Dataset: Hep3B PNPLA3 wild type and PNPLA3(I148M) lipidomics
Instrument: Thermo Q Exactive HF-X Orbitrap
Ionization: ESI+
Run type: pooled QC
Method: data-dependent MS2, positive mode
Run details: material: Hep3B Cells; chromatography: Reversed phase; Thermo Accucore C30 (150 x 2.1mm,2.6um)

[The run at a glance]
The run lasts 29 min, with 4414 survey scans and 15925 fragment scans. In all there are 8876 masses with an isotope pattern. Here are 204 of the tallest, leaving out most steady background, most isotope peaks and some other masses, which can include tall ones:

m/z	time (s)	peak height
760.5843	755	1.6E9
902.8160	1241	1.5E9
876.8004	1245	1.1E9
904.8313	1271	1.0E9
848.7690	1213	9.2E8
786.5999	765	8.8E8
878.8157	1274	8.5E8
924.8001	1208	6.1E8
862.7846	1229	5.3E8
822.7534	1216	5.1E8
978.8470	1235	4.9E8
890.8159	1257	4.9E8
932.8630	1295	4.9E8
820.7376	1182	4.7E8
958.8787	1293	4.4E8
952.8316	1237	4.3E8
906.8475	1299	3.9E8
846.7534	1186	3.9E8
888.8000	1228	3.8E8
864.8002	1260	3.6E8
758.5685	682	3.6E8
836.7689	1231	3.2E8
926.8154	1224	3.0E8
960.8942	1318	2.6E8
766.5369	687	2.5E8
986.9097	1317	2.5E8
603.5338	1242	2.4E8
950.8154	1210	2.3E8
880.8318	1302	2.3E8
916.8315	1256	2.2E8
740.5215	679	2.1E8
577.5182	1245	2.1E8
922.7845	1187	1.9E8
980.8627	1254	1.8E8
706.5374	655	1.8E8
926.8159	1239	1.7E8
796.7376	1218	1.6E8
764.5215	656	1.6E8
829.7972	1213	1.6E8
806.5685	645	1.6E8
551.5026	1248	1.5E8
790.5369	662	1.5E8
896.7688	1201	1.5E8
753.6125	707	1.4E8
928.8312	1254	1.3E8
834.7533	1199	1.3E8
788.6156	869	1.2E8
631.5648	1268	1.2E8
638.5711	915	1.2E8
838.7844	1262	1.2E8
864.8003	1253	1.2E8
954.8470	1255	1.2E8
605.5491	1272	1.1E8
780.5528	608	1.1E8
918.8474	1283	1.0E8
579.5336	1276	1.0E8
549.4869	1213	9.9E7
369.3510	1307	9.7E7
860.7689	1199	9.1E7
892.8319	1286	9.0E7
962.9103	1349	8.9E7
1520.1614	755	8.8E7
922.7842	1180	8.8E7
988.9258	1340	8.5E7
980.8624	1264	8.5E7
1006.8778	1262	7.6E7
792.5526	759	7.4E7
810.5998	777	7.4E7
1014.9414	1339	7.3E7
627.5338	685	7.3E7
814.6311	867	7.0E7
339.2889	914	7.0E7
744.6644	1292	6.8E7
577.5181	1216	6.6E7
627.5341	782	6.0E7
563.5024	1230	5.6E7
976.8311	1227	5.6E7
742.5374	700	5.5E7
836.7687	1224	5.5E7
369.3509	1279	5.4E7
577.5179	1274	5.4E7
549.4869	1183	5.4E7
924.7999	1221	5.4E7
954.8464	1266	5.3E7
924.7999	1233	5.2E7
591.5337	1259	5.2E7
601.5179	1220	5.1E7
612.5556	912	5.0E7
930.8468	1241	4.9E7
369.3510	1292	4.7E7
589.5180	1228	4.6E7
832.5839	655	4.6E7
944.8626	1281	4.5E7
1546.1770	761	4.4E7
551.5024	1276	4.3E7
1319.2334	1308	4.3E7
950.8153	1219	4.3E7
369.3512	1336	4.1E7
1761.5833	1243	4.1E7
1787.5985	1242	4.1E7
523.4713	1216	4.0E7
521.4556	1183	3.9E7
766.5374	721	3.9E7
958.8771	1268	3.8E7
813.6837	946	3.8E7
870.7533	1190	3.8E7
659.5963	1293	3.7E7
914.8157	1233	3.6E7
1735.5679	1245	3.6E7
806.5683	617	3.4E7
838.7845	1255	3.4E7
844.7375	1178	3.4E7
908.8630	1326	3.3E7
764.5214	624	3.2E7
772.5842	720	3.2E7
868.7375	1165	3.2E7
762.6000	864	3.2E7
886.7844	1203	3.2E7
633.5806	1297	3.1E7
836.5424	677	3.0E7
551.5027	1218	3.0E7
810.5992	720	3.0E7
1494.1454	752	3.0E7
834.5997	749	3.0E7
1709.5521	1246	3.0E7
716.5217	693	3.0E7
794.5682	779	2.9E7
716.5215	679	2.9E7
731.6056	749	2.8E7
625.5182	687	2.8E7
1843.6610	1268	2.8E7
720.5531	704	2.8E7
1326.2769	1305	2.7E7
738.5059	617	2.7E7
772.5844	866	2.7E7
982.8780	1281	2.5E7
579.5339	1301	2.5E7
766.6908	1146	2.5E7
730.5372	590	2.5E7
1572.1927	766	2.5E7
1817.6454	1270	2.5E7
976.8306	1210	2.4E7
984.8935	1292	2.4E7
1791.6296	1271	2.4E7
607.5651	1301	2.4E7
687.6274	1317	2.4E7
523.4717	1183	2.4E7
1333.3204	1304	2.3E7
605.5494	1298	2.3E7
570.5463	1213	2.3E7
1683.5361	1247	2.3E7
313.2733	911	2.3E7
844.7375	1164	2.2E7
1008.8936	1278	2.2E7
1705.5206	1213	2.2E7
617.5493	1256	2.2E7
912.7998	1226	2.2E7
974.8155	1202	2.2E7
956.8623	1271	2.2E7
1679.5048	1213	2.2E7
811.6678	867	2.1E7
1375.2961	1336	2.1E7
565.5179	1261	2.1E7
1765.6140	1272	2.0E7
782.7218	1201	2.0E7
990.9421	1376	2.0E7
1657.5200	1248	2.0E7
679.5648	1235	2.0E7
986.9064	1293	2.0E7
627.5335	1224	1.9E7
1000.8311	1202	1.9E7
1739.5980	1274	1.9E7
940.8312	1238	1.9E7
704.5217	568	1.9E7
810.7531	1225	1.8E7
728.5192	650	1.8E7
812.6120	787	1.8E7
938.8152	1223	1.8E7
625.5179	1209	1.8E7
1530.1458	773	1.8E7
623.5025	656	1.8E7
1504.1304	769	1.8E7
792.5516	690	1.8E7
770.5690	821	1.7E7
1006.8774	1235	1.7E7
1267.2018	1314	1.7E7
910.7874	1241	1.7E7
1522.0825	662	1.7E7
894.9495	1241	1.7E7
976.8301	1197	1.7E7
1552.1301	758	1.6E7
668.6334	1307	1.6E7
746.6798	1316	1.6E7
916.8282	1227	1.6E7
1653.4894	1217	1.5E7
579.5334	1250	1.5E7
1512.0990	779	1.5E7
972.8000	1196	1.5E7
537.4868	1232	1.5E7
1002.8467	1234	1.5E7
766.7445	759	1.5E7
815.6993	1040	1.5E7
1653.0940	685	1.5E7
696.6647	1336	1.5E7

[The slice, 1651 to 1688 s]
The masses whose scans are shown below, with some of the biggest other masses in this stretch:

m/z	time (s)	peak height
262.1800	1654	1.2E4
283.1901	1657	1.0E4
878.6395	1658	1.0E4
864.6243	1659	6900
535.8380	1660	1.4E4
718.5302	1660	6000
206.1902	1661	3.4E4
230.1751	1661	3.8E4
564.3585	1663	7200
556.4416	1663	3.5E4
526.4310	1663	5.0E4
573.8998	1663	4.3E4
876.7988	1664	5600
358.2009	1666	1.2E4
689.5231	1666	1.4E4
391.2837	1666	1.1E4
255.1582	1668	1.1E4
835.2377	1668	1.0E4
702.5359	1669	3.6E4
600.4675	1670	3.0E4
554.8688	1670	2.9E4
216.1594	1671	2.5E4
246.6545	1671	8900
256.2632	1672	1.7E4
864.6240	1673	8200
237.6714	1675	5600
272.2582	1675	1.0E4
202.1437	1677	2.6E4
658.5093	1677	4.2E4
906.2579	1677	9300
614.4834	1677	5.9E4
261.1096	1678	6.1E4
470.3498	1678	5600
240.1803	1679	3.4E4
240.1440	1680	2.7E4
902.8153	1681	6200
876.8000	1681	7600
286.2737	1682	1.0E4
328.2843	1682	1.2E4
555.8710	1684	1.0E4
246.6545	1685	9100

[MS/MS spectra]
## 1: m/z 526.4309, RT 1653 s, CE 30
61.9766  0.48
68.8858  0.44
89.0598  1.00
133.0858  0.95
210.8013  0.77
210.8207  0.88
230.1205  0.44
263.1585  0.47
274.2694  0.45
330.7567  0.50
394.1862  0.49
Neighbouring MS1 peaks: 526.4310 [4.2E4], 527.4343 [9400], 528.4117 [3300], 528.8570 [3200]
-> Ion formula probably C27H60NO8+. Much of the strong signal is not assigned to this ion.

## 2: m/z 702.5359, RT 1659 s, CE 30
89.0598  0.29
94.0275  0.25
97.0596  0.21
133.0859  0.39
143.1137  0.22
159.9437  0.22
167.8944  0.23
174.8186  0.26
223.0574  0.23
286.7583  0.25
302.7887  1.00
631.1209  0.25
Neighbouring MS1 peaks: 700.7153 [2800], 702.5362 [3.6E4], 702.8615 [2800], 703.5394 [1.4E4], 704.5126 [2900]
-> No confident match or formula.

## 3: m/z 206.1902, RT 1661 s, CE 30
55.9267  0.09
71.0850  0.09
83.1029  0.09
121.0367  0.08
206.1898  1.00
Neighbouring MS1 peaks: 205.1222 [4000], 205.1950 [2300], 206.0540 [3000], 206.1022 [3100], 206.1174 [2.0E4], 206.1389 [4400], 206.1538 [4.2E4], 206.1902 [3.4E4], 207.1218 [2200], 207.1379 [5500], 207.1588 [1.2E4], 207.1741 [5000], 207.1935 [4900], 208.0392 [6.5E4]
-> Ion formula probably C14H24N+. The spectrum may be mixed.

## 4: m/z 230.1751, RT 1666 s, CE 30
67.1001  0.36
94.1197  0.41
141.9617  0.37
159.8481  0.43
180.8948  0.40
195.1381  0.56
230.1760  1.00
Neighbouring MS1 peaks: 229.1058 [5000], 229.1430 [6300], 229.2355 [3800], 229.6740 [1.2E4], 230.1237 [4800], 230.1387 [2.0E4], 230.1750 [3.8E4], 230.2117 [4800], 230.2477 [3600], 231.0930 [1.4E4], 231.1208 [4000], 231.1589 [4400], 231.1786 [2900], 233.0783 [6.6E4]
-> Ion formula probably C12H24NO3+. A better scan would help confirm this.

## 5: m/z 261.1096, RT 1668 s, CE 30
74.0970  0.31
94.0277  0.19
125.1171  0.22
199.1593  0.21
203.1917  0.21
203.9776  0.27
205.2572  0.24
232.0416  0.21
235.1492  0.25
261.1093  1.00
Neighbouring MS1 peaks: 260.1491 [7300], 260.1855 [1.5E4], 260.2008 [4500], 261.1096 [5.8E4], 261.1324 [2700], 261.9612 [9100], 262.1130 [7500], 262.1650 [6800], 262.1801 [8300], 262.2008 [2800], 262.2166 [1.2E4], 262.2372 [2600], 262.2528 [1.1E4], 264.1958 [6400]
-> Ion formula C10H22KO5+; adduct and structure open. This ion alone may not settle the call. Much of the strong signal is not assigned to this ion.

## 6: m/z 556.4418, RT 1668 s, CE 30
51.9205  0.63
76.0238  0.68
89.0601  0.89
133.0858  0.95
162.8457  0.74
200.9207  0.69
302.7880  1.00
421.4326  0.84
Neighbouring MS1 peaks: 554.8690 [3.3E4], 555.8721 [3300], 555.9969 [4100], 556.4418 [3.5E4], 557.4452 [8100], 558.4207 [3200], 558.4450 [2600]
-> Ion formula probably C28H62NO9+. Much of the strong signal is not assigned to this ion.

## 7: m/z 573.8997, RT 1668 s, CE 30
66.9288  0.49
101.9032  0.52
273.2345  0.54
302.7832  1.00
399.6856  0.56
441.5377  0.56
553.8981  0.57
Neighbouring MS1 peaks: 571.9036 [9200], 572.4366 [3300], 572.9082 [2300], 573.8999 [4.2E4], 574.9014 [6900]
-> Reads as inorganic or metal-containing ion. Confidence 0.65.

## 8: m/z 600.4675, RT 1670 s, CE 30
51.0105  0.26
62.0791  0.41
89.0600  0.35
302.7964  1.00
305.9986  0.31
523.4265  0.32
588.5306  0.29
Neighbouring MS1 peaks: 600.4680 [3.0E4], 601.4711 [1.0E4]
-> Ion formula probably C30H66NO10+. Much of the strong signal is not assigned to this ion.

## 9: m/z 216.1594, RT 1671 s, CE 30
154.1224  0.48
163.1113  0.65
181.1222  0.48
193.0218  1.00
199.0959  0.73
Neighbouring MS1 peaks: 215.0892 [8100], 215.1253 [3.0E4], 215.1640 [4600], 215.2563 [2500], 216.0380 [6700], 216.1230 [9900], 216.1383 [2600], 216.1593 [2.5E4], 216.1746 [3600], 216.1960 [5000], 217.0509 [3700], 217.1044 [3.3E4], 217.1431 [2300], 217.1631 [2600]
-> Ion formula probably C11H22NO3+. This spectrum alone may not be enough to confirm it. The spectrum may be mixed.

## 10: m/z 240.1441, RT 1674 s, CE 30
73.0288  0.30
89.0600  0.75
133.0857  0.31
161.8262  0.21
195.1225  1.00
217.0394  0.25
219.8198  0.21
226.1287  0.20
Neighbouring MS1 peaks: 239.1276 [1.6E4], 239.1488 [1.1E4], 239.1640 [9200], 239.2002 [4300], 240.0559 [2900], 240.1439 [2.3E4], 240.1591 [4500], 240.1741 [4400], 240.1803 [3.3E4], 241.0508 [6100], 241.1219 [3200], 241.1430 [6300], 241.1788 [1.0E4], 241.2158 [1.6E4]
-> Ion formula C9H22NO6+; adduct and structure open. Confidence 1.00.
Assigned peaks:
- m/z 226.1287 C8H20NO6+ (CH2 lost)
- m/z 195.1225 C8H19O5+ (CH3NO lost)
- m/z 133.0857 C6H13O3+
- m/z 89.0600 C4H9O2+
- m/z 73.0288 C3H5O2+

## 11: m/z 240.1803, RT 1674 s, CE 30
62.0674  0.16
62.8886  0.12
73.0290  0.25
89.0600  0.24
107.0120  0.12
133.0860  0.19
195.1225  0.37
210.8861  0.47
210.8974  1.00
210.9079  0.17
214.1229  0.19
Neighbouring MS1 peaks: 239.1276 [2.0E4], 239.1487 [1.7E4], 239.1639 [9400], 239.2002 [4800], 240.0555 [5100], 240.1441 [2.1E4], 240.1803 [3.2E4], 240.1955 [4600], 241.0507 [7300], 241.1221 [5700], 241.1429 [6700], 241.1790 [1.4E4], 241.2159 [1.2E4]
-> Ion formula C10H26NO5+; adduct and structure open. A better scan would help confirm this. Much of the strong signal is not assigned to this ion. The spectrum may be mixed.

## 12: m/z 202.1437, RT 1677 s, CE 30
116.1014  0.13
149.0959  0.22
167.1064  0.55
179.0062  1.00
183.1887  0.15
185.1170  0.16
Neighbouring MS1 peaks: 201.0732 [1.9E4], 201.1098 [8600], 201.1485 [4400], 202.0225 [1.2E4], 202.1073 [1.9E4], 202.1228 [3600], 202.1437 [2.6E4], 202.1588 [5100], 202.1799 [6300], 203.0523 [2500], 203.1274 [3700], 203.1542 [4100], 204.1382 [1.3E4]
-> Ion C10H20NO3+, likely [M+NH4]+ of C10H16O3; structure open. The spectrum may be mixed.

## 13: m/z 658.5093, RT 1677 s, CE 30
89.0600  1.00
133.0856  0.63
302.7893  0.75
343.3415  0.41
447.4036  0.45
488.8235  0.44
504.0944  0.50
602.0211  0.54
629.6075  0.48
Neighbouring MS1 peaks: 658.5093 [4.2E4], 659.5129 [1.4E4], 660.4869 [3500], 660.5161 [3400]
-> Ion formula probably C33H72NO11+. Much of the strong signal is not assigned to this ion.

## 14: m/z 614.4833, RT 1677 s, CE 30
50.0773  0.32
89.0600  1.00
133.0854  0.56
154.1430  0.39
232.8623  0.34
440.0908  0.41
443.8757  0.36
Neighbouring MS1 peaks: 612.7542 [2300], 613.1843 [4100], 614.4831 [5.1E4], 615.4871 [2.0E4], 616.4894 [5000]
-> Ion formula probably C31H68NO10+. Much of the strong signal is not assigned to this ion.

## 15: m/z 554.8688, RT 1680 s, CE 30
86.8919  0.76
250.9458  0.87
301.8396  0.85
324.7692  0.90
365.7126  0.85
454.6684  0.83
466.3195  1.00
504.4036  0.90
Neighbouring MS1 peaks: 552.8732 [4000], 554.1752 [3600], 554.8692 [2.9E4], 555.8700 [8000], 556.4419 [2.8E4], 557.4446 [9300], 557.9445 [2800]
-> Reads as inorganic or metal-containing ion. Confidence 0.65.

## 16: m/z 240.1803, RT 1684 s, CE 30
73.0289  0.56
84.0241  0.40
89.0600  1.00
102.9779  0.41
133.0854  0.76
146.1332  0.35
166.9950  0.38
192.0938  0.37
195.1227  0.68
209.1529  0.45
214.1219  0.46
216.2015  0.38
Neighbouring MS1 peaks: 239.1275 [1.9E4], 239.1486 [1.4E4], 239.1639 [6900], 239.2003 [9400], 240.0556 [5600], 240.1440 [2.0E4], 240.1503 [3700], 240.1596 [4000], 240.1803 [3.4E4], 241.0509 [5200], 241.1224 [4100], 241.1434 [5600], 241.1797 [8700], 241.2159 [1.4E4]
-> Ion formula probably C10H26NO5+. This spectrum alone may not be enough to confirm it. Much of the strong signal is not assigned to this ion. The spectrum may be mixed.

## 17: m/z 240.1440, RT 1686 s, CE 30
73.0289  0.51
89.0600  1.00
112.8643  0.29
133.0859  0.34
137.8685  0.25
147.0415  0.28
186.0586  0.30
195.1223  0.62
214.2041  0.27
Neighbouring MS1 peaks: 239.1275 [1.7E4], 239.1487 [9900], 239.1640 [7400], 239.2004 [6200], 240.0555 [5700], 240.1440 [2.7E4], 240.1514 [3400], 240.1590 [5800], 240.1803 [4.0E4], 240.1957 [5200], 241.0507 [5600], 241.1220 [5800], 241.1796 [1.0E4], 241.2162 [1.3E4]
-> [M+NH4]+ of C9H18O6; a weak lead is 2-[2-[2-(2-hydroxyethoxy)ethoxy]ethoxy]ethyl formate, O=COCCOCCOCCOCCO or something close to it. Confidence 0.52. The spectrum may be mixed.
Assigned peaks:
- m/z 195.1223 C8H19O5+ (CH3NO lost)
- m/z 133.0859 C6H13O3+
- m/z 89.0600 C4H9O2+
- m/z 73.0289 C3H5O2+
Candidates for C9H18O6 [M+NH4]+, with the chance of each:
- 2-[2-[2-(2-hydroxyethoxy)ethoxy]ethoxy]ethyl formate, O=COCCOCCOCCOCCO 0.41
- other 0.59

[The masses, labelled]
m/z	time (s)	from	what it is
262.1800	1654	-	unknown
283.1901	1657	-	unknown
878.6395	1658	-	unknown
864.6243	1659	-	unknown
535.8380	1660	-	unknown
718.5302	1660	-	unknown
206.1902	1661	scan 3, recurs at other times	tentatively C14H24N+ (the spectrum may be mixed) (perhaps background, or a peak's tail)
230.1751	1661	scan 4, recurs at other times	tentatively C12H24NO3+ (perhaps background, or a peak's tail)
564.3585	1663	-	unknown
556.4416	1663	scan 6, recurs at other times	tentatively C28H62NO9+ (the spectrum may be mixed) (perhaps background, or a peak's tail)
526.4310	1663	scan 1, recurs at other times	tentatively C27H60NO8+ (the spectrum may be mixed) (perhaps background, or a peak's tail)
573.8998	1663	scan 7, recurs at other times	probably an inorganic or metal-containing ion (perhaps background, or a peak's tail)
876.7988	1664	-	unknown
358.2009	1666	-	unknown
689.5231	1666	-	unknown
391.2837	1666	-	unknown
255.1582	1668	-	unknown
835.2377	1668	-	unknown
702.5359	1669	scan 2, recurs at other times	unknown (perhaps background, or a peak's tail)
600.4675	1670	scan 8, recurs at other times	tentatively C30H66NO10+ (the spectrum may be mixed) (perhaps background, or a peak's tail)
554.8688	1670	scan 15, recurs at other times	probably an inorganic or metal-containing ion (perhaps background, or a peak's tail)
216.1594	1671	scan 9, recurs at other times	tentatively C11H22NO3+ (the spectrum may be mixed) (perhaps background, or a peak's tail)
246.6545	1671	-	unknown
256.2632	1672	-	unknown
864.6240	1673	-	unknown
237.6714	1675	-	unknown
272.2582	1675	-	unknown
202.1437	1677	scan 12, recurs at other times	probably C10H16O3 [M+NH4]+ (the spectrum may be mixed) (perhaps background, or a peak's tail)
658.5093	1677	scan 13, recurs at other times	tentatively C33H72NO11+ (the spectrum may be mixed) (perhaps background, or a peak's tail)
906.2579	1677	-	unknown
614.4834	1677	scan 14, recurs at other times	tentatively C31H68NO10+ (the spectrum may be mixed) (perhaps background, or a peak's tail)
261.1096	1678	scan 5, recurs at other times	probably C10H22KO5+ (the spectrum may be mixed) (perhaps background, or a peak's tail)
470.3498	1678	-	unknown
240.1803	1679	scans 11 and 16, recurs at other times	probably C10H26NO5+ (the spectrum may be mixed) (perhaps background, or a peak's tail)
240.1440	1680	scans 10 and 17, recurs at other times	tentatively 2-[2-[2-(2-hydroxyethoxy)ethoxy]ethoxy]ethyl formate or an isomer, C9H18O6 [M+NH4]+ (the spectrum may be mixed), usually a lab contaminant (perhaps background, or a peak's tail)
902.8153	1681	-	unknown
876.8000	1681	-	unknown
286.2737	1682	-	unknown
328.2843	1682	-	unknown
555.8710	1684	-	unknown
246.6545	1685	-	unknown